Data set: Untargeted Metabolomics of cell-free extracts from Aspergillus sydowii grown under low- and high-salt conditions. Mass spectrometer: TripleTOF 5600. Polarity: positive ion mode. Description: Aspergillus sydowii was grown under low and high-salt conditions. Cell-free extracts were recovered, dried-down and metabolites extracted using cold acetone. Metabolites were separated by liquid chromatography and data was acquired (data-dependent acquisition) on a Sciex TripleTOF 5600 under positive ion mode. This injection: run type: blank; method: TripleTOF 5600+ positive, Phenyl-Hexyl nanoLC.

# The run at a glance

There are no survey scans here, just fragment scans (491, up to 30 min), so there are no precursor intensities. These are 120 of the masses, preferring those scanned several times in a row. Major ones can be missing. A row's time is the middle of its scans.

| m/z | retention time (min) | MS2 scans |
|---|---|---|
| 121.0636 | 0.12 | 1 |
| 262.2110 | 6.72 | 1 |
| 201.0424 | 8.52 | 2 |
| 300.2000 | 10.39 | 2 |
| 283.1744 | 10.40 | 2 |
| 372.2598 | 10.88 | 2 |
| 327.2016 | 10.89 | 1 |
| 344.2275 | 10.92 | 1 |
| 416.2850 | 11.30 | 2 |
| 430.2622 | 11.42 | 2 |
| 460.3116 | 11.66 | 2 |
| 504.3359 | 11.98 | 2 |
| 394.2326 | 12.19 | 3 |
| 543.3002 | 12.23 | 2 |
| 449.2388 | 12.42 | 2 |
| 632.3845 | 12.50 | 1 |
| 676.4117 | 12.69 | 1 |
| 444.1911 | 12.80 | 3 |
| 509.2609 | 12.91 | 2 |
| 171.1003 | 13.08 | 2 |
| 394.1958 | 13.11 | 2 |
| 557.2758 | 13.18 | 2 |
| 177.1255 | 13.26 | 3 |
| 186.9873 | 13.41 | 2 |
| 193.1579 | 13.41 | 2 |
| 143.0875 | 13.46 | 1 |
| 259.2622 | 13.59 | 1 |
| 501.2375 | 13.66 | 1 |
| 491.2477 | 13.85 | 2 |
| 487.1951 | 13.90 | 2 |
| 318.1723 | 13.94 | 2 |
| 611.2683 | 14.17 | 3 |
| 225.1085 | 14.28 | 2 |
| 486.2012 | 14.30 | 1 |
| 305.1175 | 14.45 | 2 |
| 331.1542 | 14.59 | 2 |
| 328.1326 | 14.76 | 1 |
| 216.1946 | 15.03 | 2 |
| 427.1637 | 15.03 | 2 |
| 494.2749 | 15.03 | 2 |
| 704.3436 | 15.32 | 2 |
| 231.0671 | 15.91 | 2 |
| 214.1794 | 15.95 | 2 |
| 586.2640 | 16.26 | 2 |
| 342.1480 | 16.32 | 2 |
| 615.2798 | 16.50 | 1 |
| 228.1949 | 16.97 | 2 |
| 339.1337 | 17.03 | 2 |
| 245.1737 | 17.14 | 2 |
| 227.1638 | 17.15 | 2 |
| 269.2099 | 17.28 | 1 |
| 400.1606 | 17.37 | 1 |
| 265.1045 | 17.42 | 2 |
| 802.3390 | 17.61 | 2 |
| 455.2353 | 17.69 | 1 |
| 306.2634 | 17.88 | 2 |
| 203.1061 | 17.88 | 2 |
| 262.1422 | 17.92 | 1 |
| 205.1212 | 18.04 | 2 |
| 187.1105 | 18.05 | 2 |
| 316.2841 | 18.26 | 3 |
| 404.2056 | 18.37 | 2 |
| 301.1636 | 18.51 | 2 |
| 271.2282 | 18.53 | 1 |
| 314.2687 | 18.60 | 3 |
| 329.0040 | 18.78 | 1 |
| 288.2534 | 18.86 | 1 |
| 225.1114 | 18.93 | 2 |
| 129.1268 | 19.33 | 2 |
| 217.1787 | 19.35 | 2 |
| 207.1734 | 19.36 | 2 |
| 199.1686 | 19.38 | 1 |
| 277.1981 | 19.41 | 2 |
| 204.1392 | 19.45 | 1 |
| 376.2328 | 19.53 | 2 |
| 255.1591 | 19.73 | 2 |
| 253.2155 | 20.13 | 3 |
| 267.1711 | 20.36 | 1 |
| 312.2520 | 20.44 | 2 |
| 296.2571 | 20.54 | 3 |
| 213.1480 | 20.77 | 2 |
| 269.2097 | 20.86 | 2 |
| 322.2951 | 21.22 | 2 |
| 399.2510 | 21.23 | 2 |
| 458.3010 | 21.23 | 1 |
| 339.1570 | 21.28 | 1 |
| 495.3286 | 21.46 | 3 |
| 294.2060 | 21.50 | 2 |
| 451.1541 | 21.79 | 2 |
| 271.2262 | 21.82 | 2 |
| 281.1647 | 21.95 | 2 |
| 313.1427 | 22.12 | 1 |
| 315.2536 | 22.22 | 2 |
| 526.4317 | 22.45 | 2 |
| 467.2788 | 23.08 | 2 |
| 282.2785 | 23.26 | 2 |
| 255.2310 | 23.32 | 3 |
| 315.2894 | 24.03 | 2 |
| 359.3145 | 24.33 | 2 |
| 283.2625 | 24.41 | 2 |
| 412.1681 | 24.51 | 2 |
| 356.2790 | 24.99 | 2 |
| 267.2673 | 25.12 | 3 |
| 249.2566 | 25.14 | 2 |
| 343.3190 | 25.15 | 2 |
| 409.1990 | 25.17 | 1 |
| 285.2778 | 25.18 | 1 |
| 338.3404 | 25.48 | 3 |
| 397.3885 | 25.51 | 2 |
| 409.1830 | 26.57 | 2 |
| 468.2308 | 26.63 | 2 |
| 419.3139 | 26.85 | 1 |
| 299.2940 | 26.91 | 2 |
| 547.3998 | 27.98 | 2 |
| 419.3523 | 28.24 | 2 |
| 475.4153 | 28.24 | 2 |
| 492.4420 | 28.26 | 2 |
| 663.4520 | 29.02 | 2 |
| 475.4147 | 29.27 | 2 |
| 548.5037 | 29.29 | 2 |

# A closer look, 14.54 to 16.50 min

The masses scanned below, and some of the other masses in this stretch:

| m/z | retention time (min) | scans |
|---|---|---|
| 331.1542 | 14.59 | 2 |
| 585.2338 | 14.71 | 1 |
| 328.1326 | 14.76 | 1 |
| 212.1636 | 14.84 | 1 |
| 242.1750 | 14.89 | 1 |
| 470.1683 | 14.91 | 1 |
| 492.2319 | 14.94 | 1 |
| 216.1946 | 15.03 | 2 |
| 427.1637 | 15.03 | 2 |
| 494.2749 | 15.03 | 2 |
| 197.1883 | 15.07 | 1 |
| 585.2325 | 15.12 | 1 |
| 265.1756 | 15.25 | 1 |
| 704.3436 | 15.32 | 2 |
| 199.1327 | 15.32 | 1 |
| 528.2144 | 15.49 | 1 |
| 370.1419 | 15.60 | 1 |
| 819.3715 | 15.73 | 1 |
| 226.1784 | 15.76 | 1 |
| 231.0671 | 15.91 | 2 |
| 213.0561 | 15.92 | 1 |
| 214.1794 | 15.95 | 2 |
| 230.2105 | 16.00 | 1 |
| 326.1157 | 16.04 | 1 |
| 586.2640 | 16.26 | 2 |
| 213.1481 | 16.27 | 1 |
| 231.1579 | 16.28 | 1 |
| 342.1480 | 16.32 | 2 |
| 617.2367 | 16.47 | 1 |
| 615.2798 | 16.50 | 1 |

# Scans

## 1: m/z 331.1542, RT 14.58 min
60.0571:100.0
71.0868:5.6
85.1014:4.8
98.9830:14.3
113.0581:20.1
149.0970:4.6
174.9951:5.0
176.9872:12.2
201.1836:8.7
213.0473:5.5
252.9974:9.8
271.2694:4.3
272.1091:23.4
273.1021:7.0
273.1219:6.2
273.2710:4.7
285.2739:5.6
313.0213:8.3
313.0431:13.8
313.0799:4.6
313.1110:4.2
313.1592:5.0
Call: Ion formula probably C19H23O5+. This scan alone may not settle the call.
Peak assignments:
71.0868 = C5H11+
85.1014 = C6H13+
113.0581 = C6H9O2+
149.0970 = C10H13O+
Chance of each structure for C19H22O5 [M+H]+:
Tetrahydrosappanone A Trimethyl Ether, COc1ccc2c(c1)OCC(Cc1ccc(OC)c(OC)c1)C2O (10%)
none of these (90%)

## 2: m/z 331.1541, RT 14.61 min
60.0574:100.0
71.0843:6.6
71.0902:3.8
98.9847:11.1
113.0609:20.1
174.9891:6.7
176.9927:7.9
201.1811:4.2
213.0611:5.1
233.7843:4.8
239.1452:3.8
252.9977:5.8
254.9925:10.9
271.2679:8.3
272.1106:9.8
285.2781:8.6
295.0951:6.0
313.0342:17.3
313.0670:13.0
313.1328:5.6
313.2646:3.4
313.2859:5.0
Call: Ion formula probably C19H23O5+. This scan alone may not settle the call.
Peak assignments:
71.0843 = C5H11+
113.0609 = C6H9O2+
Chance of each structure for C19H22O5 [M+H]+:
Tetrahydrosappanone A Trimethyl Ether, COc1ccc2c(c1)OCC(Cc1ccc(OC)c(OC)c1)C2O (10%)
none of these (90%)

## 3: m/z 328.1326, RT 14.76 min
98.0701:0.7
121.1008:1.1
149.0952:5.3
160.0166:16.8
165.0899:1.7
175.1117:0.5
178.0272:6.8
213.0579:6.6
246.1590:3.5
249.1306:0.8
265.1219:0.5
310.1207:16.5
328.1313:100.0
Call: Tentative formulas, best first: C14H22N3O4S+ 0.20. Losses from the precursor: H2O to 310.1207.

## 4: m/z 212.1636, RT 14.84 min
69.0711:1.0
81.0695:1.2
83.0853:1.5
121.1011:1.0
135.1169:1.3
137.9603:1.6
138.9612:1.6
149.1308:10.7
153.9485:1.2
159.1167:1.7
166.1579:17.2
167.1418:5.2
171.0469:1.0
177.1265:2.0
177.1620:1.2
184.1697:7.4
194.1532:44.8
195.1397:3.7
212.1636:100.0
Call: The ion is C12H22NO2+.
Peak assignments:
166.1579 = C11H20N+
167.1418 = C11H19O+
177.1265 = C12H17O+
184.1697 = C11H22NO+
194.1532 = C12H20NO+
195.1397 = C12H19O2+
212.1636 = C12H22NO2+ precursor
Chance of each structure for C12H21NO2 [M+H]+:
azacyclotridecane-2,13-dione, O=C1CCCCCCCCCCC(=O)N1 (45%)
3-heptylpiperidine-2,6-dione, CCCCCCCC1CCC(=O)NC1=O (4%)
none of these (51%)

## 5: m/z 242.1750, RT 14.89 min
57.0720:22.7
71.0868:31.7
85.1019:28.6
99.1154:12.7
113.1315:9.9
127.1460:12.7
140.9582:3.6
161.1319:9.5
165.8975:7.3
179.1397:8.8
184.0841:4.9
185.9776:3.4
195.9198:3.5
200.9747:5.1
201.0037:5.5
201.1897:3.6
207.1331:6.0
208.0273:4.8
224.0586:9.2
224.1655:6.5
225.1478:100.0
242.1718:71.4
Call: Tentative formulas, best first: C13H24NO3+ 0.90. The first would be C13H23NO3 as [M+H]+. Assuming C13H24NO3+: fragments: 225.1478 C13H21O3+, 224.1655 C13H22NO2+, 161.1319 C12H17+, 113.1315 C8H17+, 99.1154 C7H15+, 85.1019 C6H13+, 71.0868 C5H11+. Losses from the precursor: NH3 to 225.1478.

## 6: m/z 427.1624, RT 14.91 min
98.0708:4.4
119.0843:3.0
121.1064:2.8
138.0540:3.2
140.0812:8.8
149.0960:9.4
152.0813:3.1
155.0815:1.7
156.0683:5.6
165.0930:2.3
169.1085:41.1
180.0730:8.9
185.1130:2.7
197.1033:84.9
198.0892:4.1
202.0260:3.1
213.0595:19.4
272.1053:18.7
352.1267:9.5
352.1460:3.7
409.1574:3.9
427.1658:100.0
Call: Tentative formulas, best first: C21H23N4O6+ 0.08.

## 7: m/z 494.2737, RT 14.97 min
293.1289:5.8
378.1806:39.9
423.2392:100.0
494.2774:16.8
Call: Tentative formulas, best first: C26H40NO8+ 0.20.

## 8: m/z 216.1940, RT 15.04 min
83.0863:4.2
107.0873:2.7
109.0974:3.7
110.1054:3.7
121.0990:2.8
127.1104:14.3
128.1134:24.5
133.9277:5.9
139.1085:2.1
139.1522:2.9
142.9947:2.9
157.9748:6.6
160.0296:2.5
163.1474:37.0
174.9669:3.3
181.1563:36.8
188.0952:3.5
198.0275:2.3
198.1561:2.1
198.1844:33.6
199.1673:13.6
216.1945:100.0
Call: The ion is C12H26NO2+.
Peak assignments:
83.0863 = C6H11+
107.0873 = C8H11+
127.1104 = C8H15O+
163.1474 = C12H19+
198.1844 = C12H24NO+
199.1673 = C12H23O2+
216.1945 = C12H26NO2+ precursor

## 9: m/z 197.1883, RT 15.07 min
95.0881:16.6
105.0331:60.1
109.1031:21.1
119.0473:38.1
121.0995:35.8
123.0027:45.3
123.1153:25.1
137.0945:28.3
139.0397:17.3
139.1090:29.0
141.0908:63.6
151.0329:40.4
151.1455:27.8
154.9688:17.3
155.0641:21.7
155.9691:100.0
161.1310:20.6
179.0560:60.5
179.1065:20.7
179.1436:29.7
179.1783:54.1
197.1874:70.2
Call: Ion formula probably C13H25O+. The call may need more than this one scan.

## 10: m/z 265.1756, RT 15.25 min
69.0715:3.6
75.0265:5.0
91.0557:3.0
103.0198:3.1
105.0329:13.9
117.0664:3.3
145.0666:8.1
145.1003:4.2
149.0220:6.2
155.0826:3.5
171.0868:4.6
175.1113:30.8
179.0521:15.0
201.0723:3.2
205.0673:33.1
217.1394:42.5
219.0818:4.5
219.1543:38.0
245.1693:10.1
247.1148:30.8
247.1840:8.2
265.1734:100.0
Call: Losses from the precursor: HF to 245.1693. By mass alone: 69.0715 C5H9+.

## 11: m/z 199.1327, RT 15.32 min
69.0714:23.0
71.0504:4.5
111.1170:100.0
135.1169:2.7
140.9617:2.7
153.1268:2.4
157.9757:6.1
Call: The ion is C11H19O3+. This scan alone may not settle the call.
Peak assignments:
69.0714 = C5H9+
71.0504 = C4H7O+
111.1170 = C8H15+

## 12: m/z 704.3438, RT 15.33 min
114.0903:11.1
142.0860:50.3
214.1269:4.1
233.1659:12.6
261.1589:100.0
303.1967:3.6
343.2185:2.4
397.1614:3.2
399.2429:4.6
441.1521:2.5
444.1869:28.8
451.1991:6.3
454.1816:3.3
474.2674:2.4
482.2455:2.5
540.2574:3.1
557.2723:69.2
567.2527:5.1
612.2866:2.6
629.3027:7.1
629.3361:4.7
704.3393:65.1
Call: Tentative formulas, best first: C32H54N3O12S+ 0.09.

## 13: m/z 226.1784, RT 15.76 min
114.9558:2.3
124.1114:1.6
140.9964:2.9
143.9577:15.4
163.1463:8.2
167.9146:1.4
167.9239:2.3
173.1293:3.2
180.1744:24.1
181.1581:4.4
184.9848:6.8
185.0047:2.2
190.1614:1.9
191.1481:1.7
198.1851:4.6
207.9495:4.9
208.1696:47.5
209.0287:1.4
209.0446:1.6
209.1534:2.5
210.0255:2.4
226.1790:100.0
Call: Ion C13H24NO2+, likely [M+H]+ of C13H23NO2; structure open.
Peak assignments:
180.1744 = C12H22N+
181.1581 = C12H21O+
190.1614 = C13H20N+
198.1851 = C12H24NO+
208.1696 = C13H22NO+
209.1534 = C13H21O2+
226.1790 = C13H24NO2+ precursor

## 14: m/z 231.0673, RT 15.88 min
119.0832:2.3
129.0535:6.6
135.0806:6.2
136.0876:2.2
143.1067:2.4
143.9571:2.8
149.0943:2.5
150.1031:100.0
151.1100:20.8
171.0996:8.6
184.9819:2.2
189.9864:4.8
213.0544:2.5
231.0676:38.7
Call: Tentative formulas, best first: C10H15O4S+ 0.13. Losses from the precursor: SO3 to 151.1100.

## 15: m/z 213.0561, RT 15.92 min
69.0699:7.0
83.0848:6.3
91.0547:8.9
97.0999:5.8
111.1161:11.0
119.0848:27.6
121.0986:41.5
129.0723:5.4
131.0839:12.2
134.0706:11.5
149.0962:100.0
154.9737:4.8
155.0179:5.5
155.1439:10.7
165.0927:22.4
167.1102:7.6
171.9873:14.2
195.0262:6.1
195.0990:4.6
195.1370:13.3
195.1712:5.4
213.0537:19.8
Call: Ion formula probably C10H13O3S+.
Peak assignments:
69.0699 = C5H9+
83.0848 = C6H11+
91.0547 = C7H7+
97.0999 = C7H13+
119.0848 = C9H11+
129.0723 = C7H13S+
131.0839 = C10H11+
149.0962 = C10H13O+
155.0179 = C7H7O2S+
165.0927 = C10H13O2+

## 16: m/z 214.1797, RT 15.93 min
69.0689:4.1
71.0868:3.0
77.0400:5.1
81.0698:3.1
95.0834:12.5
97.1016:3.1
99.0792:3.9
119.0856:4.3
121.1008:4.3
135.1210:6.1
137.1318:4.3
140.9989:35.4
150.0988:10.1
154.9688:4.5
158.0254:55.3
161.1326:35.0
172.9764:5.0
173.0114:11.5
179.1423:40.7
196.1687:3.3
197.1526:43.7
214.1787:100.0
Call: The ion is C12H24NO2+.

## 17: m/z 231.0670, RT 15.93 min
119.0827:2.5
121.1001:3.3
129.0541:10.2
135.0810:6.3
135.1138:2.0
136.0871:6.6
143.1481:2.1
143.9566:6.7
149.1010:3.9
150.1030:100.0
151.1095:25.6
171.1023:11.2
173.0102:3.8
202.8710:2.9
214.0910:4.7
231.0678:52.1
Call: Tentative formulas, best first: C10H15O4S+ 0.16. Losses from the precursor: SO3 to 151.1095.

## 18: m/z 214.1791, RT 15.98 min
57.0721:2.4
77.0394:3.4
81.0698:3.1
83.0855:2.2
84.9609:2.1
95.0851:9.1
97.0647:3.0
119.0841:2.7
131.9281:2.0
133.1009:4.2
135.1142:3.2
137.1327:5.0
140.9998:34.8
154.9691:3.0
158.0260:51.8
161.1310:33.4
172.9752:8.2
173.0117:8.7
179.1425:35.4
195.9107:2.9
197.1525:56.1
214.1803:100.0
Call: The ion is C12H24NO2+.
Peak assignments:
77.0394 = C6H5+
81.0698 = C6H9+
95.0851 = C7H11+
97.0647 = C6H9O+
119.0841 = C9H11+
133.1009 = C10H13+
137.1327 = C10H17+
161.1310 = C12H17+
179.1425 = C12H19O+
197.1525 = C12H21O2+
214.1803 = C12H24NO2+ precursor

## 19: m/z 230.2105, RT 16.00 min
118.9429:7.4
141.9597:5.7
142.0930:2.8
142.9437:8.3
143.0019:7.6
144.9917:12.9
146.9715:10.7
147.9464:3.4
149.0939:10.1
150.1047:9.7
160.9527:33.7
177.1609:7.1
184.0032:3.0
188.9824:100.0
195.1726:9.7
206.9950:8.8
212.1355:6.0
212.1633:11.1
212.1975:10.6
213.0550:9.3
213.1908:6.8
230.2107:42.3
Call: Ion formula probably C13H28NO2+. This scan alone may not settle the call. Much of the strong signal is not assigned to this ion.

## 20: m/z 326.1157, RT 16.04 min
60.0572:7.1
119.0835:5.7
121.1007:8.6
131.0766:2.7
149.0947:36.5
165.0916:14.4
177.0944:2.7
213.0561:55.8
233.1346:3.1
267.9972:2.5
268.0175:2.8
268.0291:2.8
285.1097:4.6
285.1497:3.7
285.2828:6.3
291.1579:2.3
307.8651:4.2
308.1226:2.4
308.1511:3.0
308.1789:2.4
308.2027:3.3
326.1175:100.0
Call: Tentative formulas, best first: C14H20N3O4S+ 0.14.

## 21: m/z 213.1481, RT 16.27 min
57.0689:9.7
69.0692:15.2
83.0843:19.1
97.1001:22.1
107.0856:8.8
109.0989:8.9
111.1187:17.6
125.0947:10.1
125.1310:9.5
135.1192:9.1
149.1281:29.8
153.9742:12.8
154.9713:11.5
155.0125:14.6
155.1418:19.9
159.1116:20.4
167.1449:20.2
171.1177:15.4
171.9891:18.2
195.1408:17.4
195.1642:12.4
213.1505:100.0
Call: The ion is C12H21O3+.

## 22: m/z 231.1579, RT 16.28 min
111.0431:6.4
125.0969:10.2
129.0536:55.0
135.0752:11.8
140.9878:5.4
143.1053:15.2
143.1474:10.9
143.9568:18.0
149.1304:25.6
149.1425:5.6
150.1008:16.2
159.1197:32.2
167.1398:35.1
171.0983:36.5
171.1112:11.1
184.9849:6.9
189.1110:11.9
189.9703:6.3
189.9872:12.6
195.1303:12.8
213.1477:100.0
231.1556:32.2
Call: Ion formula probably C12H23O4+. This scan alone may not settle the call.

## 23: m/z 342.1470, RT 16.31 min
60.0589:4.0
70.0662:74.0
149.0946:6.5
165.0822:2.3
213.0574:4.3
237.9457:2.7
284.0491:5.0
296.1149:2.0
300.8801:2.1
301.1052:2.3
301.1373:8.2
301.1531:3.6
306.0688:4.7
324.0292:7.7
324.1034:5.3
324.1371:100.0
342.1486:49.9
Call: Tentative formulas, best first: C15H24N3O4S+ 0.19; C18H20N3O4+ 0.09. Losses from the precursor: H2O to 324.1371. By mass alone: 70.0662 C4H8N+. Commonly read as 70.0662 (proline immonium), though other structures fit.

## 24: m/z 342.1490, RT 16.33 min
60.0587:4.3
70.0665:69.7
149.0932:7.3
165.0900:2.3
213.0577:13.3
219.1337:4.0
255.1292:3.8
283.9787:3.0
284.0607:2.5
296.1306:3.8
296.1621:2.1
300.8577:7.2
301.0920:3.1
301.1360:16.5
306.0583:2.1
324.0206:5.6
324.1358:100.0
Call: Tentative formulas, best first: C15H24N3O4S+ 0.14. By mass alone: 70.0665 C4H8N+. Commonly read as 70.0665 (proline immonium), though other structures fit.

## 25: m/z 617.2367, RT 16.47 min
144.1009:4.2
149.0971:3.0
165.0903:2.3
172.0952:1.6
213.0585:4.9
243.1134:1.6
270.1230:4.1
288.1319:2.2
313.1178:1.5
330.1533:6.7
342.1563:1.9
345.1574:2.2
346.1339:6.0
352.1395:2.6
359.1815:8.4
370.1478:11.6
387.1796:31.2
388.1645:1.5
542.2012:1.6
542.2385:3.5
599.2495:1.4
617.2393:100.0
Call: Tentative formulas, best first: C30H37N2O12+ 0.09.

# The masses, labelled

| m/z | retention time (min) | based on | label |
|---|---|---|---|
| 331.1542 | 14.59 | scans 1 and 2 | tentatively C19H23O5+ |
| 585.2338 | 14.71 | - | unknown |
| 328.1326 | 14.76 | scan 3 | unknown |
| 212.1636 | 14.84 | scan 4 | C12H22NO2+ |
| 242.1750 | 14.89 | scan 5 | unknown |
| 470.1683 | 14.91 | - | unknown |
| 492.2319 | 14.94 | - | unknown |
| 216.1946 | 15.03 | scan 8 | C12H26NO2+ |
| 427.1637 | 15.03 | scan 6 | unknown |
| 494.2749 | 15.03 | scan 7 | unknown |
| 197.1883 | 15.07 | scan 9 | tentatively C13H25O+ |
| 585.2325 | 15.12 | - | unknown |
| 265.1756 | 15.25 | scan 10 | unknown |
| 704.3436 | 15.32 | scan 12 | unknown |
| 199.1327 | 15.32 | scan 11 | probably C11H19O3+ |
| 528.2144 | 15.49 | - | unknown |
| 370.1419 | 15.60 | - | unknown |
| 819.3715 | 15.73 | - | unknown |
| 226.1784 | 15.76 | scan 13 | probably C13H23NO2 [M+H]+ |
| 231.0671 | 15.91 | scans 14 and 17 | unknown |
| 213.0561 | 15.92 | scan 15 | tentatively C10H13O3S+ |
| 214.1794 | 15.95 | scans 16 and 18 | probably C12H24NO2+ |
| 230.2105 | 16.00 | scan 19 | tentatively C13H28NO2+ (the spectrum may be mixed) |
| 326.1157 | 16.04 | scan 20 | unknown |
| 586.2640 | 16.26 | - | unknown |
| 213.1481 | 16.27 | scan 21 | probably C12H21O3+ |
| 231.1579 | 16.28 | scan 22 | tentatively C12H23O4+ |
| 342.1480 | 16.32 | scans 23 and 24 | unknown |
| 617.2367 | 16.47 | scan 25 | unknown |
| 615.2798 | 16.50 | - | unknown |